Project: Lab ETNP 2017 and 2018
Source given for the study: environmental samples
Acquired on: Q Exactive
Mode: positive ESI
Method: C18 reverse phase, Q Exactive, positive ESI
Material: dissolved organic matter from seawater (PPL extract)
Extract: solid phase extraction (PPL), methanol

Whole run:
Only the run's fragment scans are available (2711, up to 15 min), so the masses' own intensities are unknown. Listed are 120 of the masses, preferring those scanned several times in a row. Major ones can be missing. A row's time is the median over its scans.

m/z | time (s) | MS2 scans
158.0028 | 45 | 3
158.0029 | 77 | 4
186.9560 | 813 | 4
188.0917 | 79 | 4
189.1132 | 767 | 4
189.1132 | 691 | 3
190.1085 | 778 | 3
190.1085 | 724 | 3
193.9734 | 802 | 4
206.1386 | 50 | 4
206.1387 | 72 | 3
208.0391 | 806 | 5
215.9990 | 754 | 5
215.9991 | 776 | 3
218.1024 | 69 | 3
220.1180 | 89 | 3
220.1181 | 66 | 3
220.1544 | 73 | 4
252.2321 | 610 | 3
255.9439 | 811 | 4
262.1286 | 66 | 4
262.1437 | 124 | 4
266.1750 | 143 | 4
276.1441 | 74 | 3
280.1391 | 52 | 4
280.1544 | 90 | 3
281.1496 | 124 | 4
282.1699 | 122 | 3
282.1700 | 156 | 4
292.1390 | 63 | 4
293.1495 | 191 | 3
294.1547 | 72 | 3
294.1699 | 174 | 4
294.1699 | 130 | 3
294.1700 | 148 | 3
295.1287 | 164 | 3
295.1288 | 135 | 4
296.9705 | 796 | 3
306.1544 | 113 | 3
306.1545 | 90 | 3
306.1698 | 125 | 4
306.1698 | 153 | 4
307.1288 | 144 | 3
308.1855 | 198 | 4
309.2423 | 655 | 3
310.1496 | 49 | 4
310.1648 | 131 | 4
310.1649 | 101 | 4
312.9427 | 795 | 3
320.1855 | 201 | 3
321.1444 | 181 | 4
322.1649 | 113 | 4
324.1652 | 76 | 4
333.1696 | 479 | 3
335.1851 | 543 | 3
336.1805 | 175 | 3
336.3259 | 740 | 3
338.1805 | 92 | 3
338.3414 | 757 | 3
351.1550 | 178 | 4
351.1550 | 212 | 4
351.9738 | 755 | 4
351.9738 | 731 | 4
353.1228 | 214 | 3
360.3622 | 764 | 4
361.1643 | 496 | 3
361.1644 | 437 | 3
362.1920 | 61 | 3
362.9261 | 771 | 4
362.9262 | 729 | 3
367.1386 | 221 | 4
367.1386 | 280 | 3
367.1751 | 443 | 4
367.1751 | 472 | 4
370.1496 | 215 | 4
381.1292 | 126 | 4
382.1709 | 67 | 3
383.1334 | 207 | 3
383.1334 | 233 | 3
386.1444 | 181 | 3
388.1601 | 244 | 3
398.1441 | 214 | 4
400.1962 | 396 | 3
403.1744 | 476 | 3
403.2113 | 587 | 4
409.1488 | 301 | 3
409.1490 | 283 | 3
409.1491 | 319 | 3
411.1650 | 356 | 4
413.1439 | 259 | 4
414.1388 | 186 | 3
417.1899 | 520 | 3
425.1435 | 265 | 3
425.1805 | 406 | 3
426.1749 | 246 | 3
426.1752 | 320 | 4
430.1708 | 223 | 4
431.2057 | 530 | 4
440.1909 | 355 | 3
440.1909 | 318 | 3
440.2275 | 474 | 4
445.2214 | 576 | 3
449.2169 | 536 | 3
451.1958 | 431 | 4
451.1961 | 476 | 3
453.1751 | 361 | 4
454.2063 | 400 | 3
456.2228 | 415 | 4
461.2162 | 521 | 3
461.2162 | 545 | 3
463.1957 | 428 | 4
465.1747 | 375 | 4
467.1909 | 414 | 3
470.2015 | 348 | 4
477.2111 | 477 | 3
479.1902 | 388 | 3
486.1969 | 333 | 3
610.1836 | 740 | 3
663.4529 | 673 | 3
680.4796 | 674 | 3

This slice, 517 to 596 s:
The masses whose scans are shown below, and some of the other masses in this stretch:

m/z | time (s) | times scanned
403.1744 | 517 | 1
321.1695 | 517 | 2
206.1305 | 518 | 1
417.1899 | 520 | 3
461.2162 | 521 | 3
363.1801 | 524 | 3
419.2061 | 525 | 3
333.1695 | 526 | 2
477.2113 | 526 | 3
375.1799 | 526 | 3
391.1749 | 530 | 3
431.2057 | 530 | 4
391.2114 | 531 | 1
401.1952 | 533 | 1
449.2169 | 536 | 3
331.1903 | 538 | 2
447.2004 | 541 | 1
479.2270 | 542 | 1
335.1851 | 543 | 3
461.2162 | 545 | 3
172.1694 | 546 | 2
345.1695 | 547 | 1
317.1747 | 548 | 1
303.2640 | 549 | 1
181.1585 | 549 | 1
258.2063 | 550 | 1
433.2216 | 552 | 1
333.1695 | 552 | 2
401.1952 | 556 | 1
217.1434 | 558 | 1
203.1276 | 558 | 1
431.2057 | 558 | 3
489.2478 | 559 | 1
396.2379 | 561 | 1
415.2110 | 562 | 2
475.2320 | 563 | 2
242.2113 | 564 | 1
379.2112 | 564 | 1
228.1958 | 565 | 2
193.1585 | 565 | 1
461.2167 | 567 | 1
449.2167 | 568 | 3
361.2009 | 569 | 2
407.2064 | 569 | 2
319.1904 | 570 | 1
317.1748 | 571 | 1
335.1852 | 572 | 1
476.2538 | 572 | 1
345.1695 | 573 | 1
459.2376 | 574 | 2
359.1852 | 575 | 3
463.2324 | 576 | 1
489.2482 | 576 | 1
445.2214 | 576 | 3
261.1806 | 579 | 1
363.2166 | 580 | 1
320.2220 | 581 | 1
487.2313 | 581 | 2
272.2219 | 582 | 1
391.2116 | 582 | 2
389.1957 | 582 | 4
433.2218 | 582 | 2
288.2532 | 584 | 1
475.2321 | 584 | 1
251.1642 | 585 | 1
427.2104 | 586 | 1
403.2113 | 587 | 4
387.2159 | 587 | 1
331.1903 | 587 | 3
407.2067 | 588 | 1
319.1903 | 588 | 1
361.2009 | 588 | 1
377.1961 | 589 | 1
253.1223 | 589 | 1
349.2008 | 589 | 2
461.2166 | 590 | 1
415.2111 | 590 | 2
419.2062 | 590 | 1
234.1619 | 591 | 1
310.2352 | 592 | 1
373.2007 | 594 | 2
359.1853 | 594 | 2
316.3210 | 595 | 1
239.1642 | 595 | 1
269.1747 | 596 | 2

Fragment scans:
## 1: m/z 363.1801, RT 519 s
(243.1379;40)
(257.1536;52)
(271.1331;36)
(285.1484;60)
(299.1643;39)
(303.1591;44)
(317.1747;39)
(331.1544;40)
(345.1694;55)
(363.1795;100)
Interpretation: Ion formula C20H27O6+; adduct and structure open.
Peaks:
- 243.1379: C16H19O2+
- 257.1536: C17H21O2+
- 271.1331: C17H19O3+ (loss of C3H8O3)
- 285.1484: C18H21O3+ (loss of C2H6O3)
- 299.1643: C19H23O3+ (loss of CH2O2 + H2O)
- 303.1591: C18H23O4+ (loss of C2H4O2)
- 317.1747: C19H25O4+ (loss of CH2O2)
- 331.1544: C19H23O5+ (loss of CH4O)
- 345.1694: C20H25O5+ (loss of H2O)
- 363.1795: C20H27O6+ precursor

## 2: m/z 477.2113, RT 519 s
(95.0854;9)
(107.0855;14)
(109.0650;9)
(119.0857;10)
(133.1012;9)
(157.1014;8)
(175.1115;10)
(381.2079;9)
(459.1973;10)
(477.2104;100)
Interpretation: Ion formula C25H33O9+; adduct and structure open.
Peaks:
- 95.0854: C7H11+
- 107.0855: C8H11+
- 109.0650: C7H9O+
- 119.0857: C9H11+
- 133.1012: C10H13+
- 157.1014: C12H13+
- 175.1115: C12H15O+
- 477.2104: C25H33O9+ precursor
Possible structures (probability):
- Meroantarctine C, COC(=O)C1C(=O)OC2(C=C(C)C(C)=O)C1(C)CC1OC(=O)C23CCC(OC(C)=O)C(C)(C)C13 as [M+H]+, p=8%
- 7-O-Acetylneocaesalpin N, COC(=O)C1C2=CC(=O)OC2(O)CC2C1C(OC(C)=O)CC1(O)C(C)(C)CCC(OC(C)=O)C21C as [M+H-H2O]+, p=4%
- not listed, p=88%

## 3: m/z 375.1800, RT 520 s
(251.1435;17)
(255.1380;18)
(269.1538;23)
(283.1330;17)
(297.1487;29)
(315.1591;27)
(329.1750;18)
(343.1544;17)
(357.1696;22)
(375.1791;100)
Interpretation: Ion formula C21H27O6+; adduct and structure open.
Peaks:
- 251.1435: C18H19O+
- 255.1380: C17H19O2+
- 269.1538: C18H21O2+
- 283.1330: C18H19O3+ (loss of C3H8O3)
- 297.1487: C19H21O3+ (loss of C2H6O3)
- 315.1591: C19H23O4+ (loss of C2H4O2)
- 329.1750: C20H25O4+ (loss of CH2O2)
- 343.1544: C20H23O5+ (loss of CH4O)
- 357.1696: C21H25O5+ (loss of H2O)
- 375.1791: C21H27O6+ precursor

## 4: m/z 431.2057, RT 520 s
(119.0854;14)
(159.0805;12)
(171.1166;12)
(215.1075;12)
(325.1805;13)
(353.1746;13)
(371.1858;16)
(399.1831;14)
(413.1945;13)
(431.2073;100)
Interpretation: Ion formula C24H31O7+; adduct and structure open.
Peaks:
- 119.0854: C9H11+
- 159.0805: C11H11O+
- 171.1166: C13H15+
- 215.1075: C14H15O2+
- 325.1805: C21H25O3+
- 353.1746: C22H25O4+ (loss of C2H6O3)
- 371.1858: C22H27O5+ (loss of C2H4O2)
- 413.1945: C24H29O6+ (loss of H2O)
- 431.2073: C24H31O7+ precursor

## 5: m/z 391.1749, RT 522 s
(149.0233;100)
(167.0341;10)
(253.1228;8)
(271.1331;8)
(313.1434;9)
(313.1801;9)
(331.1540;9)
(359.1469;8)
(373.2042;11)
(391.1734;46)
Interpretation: C21H27O7+; most likely C21H26O7 as [M+H]+. No structure assigned.
Peaks:
- 149.0233: C8H5O3+
- 167.0341: C8H7O4+
- 253.1228: C17H17O2+
- 271.1331: C17H19O3+
- 313.1434: C19H21O4+ (loss of C2H6O3)
- 313.1801: C20H25O3+ (loss of CH2O4)
- 331.1540: C19H23O5+ (loss of C2H4O2)
- 391.1734: C21H27O7+ precursor

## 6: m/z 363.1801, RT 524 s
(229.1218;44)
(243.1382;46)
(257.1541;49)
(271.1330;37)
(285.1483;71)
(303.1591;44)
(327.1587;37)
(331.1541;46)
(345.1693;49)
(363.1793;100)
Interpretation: C20H27O6+; most likely C20H26O6 as [M+H]+. No structure assigned.
Peaks:
- 229.1218: C15H17O2+
- 243.1382: C16H19O2+
- 257.1541: C17H21O2+
- 271.1330: C17H19O3+ (loss of C3H8O3)
- 285.1483: C18H21O3+ (loss of C2H6O3)
- 303.1591: C18H23O4+ (loss of C2H4O2)
- 327.1587: C20H23O4+ (loss of 2 H2O)
- 331.1541: C19H23O5+ (loss of CH4O)
- 345.1693: C20H25O5+ (loss of H2O)
- 363.1793: C20H27O6+ precursor

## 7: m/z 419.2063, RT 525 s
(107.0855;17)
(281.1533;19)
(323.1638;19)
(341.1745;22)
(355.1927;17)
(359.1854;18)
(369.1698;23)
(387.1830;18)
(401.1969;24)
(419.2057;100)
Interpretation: Ion formula C23H31O7+; adduct and structure open. Class: Prenol lipids.
Peaks:
- 107.0855: C8H11+
- 281.1533: C19H21O2+
- 323.1638: C21H23O3+
- 341.1745: C21H25O4+ (loss of C2H6O3)
- 359.1854: C21H27O5+ (loss of C2H4O2)
- 369.1698: C22H25O5+
- 401.1969: C23H29O6+ (loss of H2O)
- 419.2057: C23H31O7+ precursor

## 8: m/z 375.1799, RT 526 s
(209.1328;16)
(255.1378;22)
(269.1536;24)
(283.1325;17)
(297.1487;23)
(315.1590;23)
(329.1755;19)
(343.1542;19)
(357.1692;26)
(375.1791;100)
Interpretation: Ion formula C21H27O6+; adduct and structure open.
Peaks:
- 209.1328: C16H17+
- 255.1378: C17H19O2+
- 269.1536: C18H21O2+
- 283.1325: C18H19O3+ (loss of C3H8O3)
- 297.1487: C19H21O3+ (loss of C2H6O3)
- 315.1590: C19H23O4+ (loss of C2H4O2)
- 329.1755: C20H25O4+ (loss of CH2O2)
- 343.1542: C20H23O5+ (loss of CH4O)
- 357.1692: C21H25O5+ (loss of H2O)
- 375.1791: C21H27O6+ precursor

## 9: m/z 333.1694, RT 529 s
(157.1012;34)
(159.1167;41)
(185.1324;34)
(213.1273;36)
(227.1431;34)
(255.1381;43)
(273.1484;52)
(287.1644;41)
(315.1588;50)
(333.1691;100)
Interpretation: Ion formula C19H25O5+; adduct and structure open.
Peaks:
- 157.1012: C12H13+
- 159.1167: C12H15+
- 185.1324: C14H17+
- 213.1273: C15H17O+
- 227.1431: C16H19O+
- 255.1381: C17H19O2+ (loss of C2H6O3)
- 273.1484: C17H21O3+ (loss of C2H4O2)
- 287.1644: C18H23O3+ (loss of CH2O2)
- 315.1588: C19H23O4+ (loss of H2O)
- 333.1691: C19H25O5+ precursor

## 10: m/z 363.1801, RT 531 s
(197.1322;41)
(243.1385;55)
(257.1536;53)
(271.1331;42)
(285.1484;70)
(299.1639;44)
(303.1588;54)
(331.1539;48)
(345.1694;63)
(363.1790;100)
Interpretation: C20H27O6+; most likely C20H26O6 as [M+H]+. No structure assigned.
Peaks:
- 197.1322: C15H17+
- 243.1385: C16H19O2+
- 257.1536: C17H21O2+
- 271.1331: C17H19O3+ (loss of C3H8O3)
- 285.1484: C18H21O3+ (loss of C2H6O3)
- 299.1639: C19H23O3+ (loss of CH2O2 + H2O)
- 303.1588: C18H23O4+ (loss of C2H4O2)
- 331.1539: C19H23O5+ (loss of CH4O)
- 345.1694: C20H25O5+ (loss of H2O)
- 363.1790: C20H27O6+ precursor

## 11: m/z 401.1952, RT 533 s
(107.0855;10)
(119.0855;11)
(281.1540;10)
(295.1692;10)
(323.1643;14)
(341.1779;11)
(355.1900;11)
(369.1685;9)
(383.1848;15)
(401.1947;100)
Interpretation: Ion formula C23H29O6+; adduct and structure open.
Peaks:
- 107.0855: C8H11+
- 119.0855: C9H11+
- 281.1540: C19H21O2+
- 295.1692: C20H23O2+
- 323.1643: C21H23O3+ (loss of C2H6O3)
- 355.1900: C22H27O4+ (loss of CH2O2)
- 369.1685: C22H25O5+ (loss of CH4O)
- 383.1848: C23H27O5+ (loss of H2O)
- 401.1947: C23H29O6+ precursor

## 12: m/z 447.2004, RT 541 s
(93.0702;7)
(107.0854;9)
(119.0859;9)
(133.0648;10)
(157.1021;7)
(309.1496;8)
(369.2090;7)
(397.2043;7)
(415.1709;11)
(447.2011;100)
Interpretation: Ion formula probably C24H31O8+.
Peaks:
- 93.0702: C7H9+
- 107.0854: C8H11+
- 119.0859: C9H11+
- 133.0648: C9H9O+
- 157.1021: C12H13+
- 447.2011: C24H31O8+ precursor

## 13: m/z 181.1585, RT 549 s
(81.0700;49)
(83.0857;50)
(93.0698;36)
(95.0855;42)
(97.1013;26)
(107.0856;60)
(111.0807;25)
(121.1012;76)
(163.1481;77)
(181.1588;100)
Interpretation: Ion formula C12H21O+; adduct and structure open.
Peaks:
- 81.0700: C6H9+
- 83.0857: C6H11+ (loss of C6H10O)
- 93.0698: C7H9+ (loss of C5H12O)
- 95.0855: C7H11+ (loss of C5H10O)
- 97.1013: C7H13+ (loss of C5H8O)
- 107.0856: C8H11+ (loss of C4H10O)
- 111.0807: C7H11O+ (loss of C5H10)
- 121.1012: C9H13+ (loss of C3H8O)
- 163.1481: C12H19+ (loss of H2O)
- 181.1588: C12H21O+ precursor

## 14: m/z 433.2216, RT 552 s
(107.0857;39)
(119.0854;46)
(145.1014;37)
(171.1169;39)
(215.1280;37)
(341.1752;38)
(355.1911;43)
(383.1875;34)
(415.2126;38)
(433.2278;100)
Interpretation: Ion formula C24H33O7+; adduct and structure open.
Peaks:
- 107.0857: C8H11+
- 119.0854: C9H11+
- 145.1014: C11H13+
- 171.1169: C13H15+
- 215.1280: C11H19O4+
- 341.1752: C21H25O4+ (loss of C3H8O3)
- 355.1911: C22H27O4+ (loss of C2H6O3)
- 415.2126: C24H31O6+ (loss of H2O)

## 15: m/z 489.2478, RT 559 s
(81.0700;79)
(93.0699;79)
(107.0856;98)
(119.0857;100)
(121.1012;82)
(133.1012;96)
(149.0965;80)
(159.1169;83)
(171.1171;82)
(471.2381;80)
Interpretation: Ion formula C27H37O8+; adduct and structure open.
Peaks:
- 81.0700: C6H9+
- 93.0699: C7H9+
- 107.0856: C8H11+
- 119.0857: C9H11+
- 121.1012: C9H13+
- 133.1012: C10H13+
- 149.0965: C10H13O+
- 159.1169: C12H15+
- 171.1171: C13H15+
- 471.2381: C27H35O7+ (loss of H2O)

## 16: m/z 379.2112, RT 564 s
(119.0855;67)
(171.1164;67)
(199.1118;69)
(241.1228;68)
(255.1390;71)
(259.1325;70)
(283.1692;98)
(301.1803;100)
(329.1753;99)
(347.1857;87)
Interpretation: Ion formula C21H31O6+; adduct and structure open.
Peaks:
- 119.0855: C9H11+
- 171.1164: C13H15+
- 199.1118: C14H15O+
- 259.1325: C16H19O3+
- 283.1692: C19H23O2+
- 301.1803: C19H25O3+ (loss of C2H6O3)
- 329.1753: C20H25O4+
- 347.1857: C20H27O5+ (loss of CH4O)

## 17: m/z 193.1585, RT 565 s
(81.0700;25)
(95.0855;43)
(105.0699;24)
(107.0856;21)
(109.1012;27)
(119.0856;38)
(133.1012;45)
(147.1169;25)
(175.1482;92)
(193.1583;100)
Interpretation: Ion formula C13H21O+; adduct and structure open. May be an in-source fragment.
Peaks:
- 81.0700: C6H9+
- 95.0855: C7H11+ (loss of C6H10O)
- 105.0699: C8H9+ (loss of C5H12O)
- 107.0856: C8H11+ (loss of C5H10O)
- 109.1012: C8H13+ (loss of C5H8O)
- 119.0856: C9H11+ (loss of C4H10O)
- 133.1012: C10H13+ (loss of C3H8O)
- 147.1169: C11H15+ (loss of C2H6O)
- 175.1482: C13H19+ (loss of H2O)
- 193.1583: C13H21O+ precursor

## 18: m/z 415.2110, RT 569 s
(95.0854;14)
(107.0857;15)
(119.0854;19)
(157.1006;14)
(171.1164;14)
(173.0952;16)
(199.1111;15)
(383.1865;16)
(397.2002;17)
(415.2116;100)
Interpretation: Ion formula C24H31O6+; adduct and structure open.
Peaks:
- 95.0854: C7H11+
- 107.0857: C8H11+
- 119.0854: C9H11+
- 157.1006: C12H13+
- 171.1164: C13H15+
- 173.0952: C12H13O+
- 199.1111: C14H15O+
- 383.1865: C23H27O5+ (loss of CH4O)
- 397.2002: C24H29O5+ (loss of H2O)
- 415.2116: C24H31O6+ precursor

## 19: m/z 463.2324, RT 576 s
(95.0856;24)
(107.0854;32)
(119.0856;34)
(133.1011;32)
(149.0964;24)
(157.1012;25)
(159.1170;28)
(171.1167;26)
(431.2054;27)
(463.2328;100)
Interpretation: Ion formula C25H35O8+; adduct and structure open.
Peaks:
- 95.0856: C7H11+
- 107.0854: C8H11+
- 119.0856: C9H11+
- 133.1011: C10H13+
- 149.0964: C10H13O+
- 157.1012: C12H13+
- 159.1170: C12H15+
- 171.1167: C13H15+
- 431.2054: C24H31O7+ (loss of CH4O)
- 463.2328: C25H35O8+ precursor

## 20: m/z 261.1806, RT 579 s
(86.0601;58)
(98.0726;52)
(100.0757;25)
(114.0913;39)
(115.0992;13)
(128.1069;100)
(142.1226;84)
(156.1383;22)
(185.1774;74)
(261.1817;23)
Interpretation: C12H25N2O4+; most likely C12H24N2O4 as [M+H]+. No structure assigned.
Peaks:
- 86.0601: C4H8NO+
- 100.0757: C5H10NO+
- 114.0913: C6H12NO+
- 128.1069: C7H14NO+
- 142.1226: C8H16NO+
- 156.1383: C9H18NO+
- 261.1817: C12H25N2O4+ precursor

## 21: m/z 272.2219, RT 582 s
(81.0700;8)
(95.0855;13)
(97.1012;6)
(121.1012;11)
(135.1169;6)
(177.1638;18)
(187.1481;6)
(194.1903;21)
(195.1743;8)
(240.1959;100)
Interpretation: Ion formula C15H30NO3+; adduct and structure open.
Peaks:
- 81.0700: C6H9+
- 95.0855: C7H11+
- 97.1012: C7H13+
- 121.1012: C9H13+
- 135.1169: C10H15+
- 177.1638: C13H21+
- 187.1481: C14H19+
- 194.1903: C13H24N+ (loss of C2H6O3)
- 195.1743: C13H23O+ (loss of C2H7NO2)
- 240.1959: C14H26NO2+ (loss of CH4O)

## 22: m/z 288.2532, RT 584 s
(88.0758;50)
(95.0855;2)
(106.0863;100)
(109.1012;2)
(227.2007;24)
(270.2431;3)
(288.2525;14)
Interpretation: [M+H]+ of C16H33NO3: Lauryl diethanolamide, CCCCCCCCCCCC(=O)N(CCO)CCO, or an isomer much like it. Class: Fatty Acyls.
Peaks:
- 88.0758: C4H10NO+
- 106.0863: C4H12NO2+
- 227.2007: C14H27O2+ (loss of C2H7NO)
- 288.2525: C16H34NO3+ precursor
Possible structures for C16H33NO3 [M+H]+ (probability):
- Lauryl diethanolamide, CCCCCCCCCCCC(=O)N(CCO)CCO, p=16%
- not listed, p=84%

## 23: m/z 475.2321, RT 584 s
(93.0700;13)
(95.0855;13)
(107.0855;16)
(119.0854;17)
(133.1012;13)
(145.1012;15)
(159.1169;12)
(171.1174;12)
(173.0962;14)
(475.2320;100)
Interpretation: Ion formula C26H35O8+; adduct and structure open.
Peaks:
- 93.0700: C7H9+
- 95.0855: C7H11+
- 107.0855: C8H11+
- 119.0854: C9H11+
- 133.1012: C10H13+
- 145.1012: C11H13+
- 159.1169: C12H15+
- 171.1174: C13H15+
- 173.0962: C12H13O+
- 475.2320: C26H35O8+ precursor
Possible structures for C26H34O8 [M+H]+ (probability):
- Terretonin D, C=C1CC2C3(C)CCC(=O)C(C)(C)C3C(=O)C(O)C2(C)C2C(=O)OC(C)(C(=O)OC)C(=O)C12C, p=39%
- Terreustoxin E, C=C1CC2C3(C)CCC(=O)C(C)(C)C3C(=O)C(O)C2(C)C2(C(=O)OC)C(=O)C(C)OC(=O)C12C, p=20%
- not listed, p=41%

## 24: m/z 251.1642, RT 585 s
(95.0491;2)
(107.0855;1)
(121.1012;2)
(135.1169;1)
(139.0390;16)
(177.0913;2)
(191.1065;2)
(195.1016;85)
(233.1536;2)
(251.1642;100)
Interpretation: Ion formula C15H23O3+; adduct and structure open. Class: Benzene and substituted derivatives.
Peaks:
- 139.0390: C7H7O3+
- 195.1016: C11H15O3+ (loss of C4H8)
- 251.1642: C15H23O3+ precursor

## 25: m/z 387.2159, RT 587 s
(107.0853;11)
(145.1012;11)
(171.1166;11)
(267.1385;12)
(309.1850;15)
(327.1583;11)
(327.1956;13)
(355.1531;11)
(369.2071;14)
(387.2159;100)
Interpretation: Ion formula C23H31O5+; adduct and structure open.
Peaks:
- 107.0853: C8H11+
- 145.1012: C11H13+
- 171.1166: C13H15+
- 267.1385: C18H19O2+
- 309.1850: C21H25O2+ (loss of C2H6O3)
- 327.1583: C20H23O4+ (loss of C3H8O)
- 327.1956: C21H27O3+ (loss of C2H4O2)
- 369.2071: C23H29O4+ (loss of H2O)
- 387.2159: C23H31O5+ precursor

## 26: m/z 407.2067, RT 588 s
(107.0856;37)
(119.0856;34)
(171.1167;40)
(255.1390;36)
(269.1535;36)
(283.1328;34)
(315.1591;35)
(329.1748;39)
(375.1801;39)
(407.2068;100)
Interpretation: C22H31O7+; most likely C22H30O7 as [M+H]+. No structure assigned. Class: Prenol lipids.
Peaks:
- 107.0856: C8H11+
- 119.0856: C9H11+
- 171.1167: C13H15+
- 269.1535: C18H21O2+
- 315.1591: C19H23O4+ (loss of C3H8O3)
- 329.1748: C20H25O4+ (loss of C2H6O3)
- 375.1801: C21H27O6+ (loss of CH4O)
- 407.2068: C22H31O7+ precursor

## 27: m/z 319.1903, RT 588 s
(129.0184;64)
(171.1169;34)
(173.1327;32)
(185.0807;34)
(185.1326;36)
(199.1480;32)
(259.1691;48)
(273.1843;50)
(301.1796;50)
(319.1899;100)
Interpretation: Ion formula C19H27O4+; adduct and structure open.
Peaks:
- 129.0184: C5H5O4+
- 171.1169: C13H15+
- 173.1327: C13H17+
- 185.0807: C9H13O4+
- 185.1326: C14H17+
- 199.1480: C15H19+
- 259.1691: C17H23O2+ (loss of C2H4O2)
- 273.1843: C18H25O2+ (loss of CH2O2)
- 301.1796: C19H25O3+ (loss of H2O)
- 319.1899: C19H27O4+ precursor

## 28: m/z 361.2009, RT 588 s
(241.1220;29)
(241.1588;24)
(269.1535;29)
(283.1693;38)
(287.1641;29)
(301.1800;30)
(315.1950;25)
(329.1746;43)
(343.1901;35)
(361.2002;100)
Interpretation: Ion formula C21H29O5+; adduct and structure open.
Peaks:
- 241.1220: C16H17O2+
- 241.1588: C17H21O+
- 269.1535: C18H21O2+ (loss of C3H8O3)
- 283.1693: C19H23O2+ (loss of C2H6O3)
- 287.1641: C18H23O3+ (loss of C3H6O2)
- 301.1800: C19H25O3+ (loss of C2H4O2)
- 315.1950: C20H27O3+ (loss of CH2O2)
- 329.1746: C20H25O4+ (loss of CH4O)
- 343.1901: C21H27O4+ (loss of H2O)
- 361.2002: C21H29O5+ precursor

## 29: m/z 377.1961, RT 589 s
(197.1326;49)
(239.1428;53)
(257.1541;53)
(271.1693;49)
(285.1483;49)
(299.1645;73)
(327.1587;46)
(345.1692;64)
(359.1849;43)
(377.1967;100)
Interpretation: C21H29O6+; most likely C21H28O6 as [M+H]+. No structure assigned.
Peaks:
- 197.1326: C15H17+
- 239.1428: C17H19O+
- 257.1541: C17H21O2+
- 271.1693: C18H23O2+
- 285.1483: C18H21O3+ (loss of C3H8O3)
- 299.1645: C19H23O3+ (loss of C2H6O3)
- 327.1587: C20H23O4+
- 345.1692: C20H25O5+ (loss of CH4O)
- 359.1849: C21H27O5+ (loss of H2O)
- 377.1967: C21H29O6+ precursor

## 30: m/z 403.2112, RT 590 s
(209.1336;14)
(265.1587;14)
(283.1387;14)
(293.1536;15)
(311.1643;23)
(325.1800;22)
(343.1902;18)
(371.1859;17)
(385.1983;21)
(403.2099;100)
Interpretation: Ion formula C23H31O6+; adduct and structure open.
Peaks:
- 265.1587: C19H21O+
- 293.1536: C20H21O2+
- 311.1643: C20H23O3+ (loss of C3H8O3)
- 325.1800: C21H25O3+ (loss of C2H6O3)
- 343.1902: C21H27O4+ (loss of C2H4O2)
- 371.1859: C22H27O5+ (loss of CH4O)
- 403.2099: C23H31O6+ precursor

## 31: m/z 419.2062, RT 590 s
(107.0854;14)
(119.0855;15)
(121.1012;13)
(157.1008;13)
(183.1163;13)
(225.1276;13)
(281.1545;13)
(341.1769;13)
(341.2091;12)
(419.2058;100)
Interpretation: Ion formula C23H31O7+; adduct and structure open. Class: Prenol lipids.
Peaks:
- 107.0854: C8H11+
- 119.0855: C9H11+
- 121.1012: C9H13+
- 157.1008: C12H13+
- 183.1163: C14H15+
- 225.1276: C16H17O+
- 281.1545: C19H21O2+
- 419.2058: C23H31O7+ precursor

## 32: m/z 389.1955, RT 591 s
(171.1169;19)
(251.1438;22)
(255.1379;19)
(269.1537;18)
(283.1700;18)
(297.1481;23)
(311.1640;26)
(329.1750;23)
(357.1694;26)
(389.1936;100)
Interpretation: Ion formula C22H29O6+; adduct and structure open.
Peaks:
- 171.1169: C13H15+
- 251.1438: C18H19O+
- 255.1379: C17H19O2+
- 269.1537: C18H21O2+
- 283.1700: C19H23O2+
- 297.1481: C19H21O3+ (loss of C3H8O3)
- 311.1640: C20H23O3+ (loss of C2H6O3)
- 329.1750: C20H25O4+ (loss of C2H4O2)
- 357.1694: C21H25O5+ (loss of CH4O)
- 389.1936: C22H29O6+ precursor

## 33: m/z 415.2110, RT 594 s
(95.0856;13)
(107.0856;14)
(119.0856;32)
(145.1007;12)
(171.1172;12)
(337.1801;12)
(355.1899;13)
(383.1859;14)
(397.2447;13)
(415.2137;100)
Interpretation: Ion formula C24H31O6+; adduct and structure open.
Peaks:
- 95.0856: C7H11+
- 107.0856: C8H11+
- 119.0856: C9H11+
- 145.1007: C11H13+
- 171.1172: C13H15+
- 337.1801: C22H25O3+ (loss of C2H6O3)
- 355.1899: C22H27O4+ (loss of C2H4O2)
- 383.1859: C23H27O5+ (loss of CH4O)
- 415.2137: C24H31O6+ precursor

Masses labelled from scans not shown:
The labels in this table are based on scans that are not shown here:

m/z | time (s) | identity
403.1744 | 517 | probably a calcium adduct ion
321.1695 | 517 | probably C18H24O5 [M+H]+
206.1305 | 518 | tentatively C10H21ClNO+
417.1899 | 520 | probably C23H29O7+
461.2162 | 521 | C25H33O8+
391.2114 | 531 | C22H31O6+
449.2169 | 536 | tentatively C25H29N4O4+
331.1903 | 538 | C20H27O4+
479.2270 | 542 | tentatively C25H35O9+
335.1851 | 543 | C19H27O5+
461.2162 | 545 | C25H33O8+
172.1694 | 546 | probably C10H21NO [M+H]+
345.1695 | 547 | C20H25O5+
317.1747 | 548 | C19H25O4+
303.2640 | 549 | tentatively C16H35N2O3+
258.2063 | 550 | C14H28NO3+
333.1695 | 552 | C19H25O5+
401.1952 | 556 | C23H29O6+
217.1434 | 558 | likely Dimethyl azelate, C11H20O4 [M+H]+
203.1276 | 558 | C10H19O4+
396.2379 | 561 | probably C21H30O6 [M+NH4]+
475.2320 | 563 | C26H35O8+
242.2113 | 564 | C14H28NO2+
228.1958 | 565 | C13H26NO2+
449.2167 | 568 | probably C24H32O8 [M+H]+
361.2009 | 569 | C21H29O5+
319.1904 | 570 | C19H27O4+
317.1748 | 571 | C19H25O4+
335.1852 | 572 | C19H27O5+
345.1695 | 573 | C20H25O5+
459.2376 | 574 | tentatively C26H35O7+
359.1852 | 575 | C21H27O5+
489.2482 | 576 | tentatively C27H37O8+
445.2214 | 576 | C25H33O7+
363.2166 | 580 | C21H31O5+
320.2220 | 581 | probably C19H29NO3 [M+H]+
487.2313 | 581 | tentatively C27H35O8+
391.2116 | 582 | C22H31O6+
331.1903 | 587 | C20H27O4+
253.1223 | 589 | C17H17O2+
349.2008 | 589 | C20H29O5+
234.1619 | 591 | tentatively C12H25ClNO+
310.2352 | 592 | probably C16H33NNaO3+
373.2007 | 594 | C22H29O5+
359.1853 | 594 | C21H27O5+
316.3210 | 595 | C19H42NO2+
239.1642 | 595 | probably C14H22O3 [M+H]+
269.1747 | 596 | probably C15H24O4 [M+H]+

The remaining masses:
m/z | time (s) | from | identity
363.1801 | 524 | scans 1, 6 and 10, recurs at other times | probably C20H26O6 [M+H]+ (perhaps background, or a peak's tail)
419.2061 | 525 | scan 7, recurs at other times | C23H31O7+ (perhaps background, or a peak's tail)
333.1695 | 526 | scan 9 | C19H25O5+
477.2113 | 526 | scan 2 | C25H33O9+
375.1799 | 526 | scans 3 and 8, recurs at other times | C21H27O6+ (perhaps background, or a peak's tail)
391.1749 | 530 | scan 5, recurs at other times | probably C21H26O7 [M+H]+ (perhaps background, or a peak's tail)
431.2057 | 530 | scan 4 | C24H31O7+
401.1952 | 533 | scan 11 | C23H29O6+
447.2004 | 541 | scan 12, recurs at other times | tentatively C24H31O8+ (perhaps background, or a peak's tail)
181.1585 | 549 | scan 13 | C12H21O+
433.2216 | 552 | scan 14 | C24H33O7+
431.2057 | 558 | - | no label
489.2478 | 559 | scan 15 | C27H37O8+
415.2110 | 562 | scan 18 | C24H31O6+
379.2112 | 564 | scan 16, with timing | probably [M+H]+ of the molecule that gives 396.2379 (C21H30O6)
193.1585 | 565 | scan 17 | C13H21O+
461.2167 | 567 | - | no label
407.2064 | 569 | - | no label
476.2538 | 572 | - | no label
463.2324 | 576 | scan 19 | C25H35O8+
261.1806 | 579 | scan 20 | probably C12H24N2O4 [M+H]+
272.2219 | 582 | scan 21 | C15H30NO3+
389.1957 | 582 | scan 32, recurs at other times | C22H29O6+ (perhaps background, or a peak's tail)
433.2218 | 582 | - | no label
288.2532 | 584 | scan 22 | Lauryl diethanolamide or an isomer, C16H33NO3 [M+H]+, usually a lab contaminant
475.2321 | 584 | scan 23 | C26H35O8+
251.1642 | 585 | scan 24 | C15H23O3+
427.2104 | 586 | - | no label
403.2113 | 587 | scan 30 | C23H31O6+
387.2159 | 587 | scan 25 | C23H31O5+
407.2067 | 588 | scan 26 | probably C22H30O7 [M+H]+
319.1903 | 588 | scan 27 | C19H27O4+
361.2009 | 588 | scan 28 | C21H29O5+
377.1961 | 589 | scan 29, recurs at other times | probably C21H28O6 [M+H]+ (perhaps background, or a peak's tail)
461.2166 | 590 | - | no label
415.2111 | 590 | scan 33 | C24H31O6+
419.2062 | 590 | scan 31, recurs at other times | C23H31O7+ (perhaps background, or a peak's tail)

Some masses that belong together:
- At 561 s, 2 masses probably come from one molecule, C21H30O6: 396.2379 [M+NH4]+ and 379.2112 [M+H]+.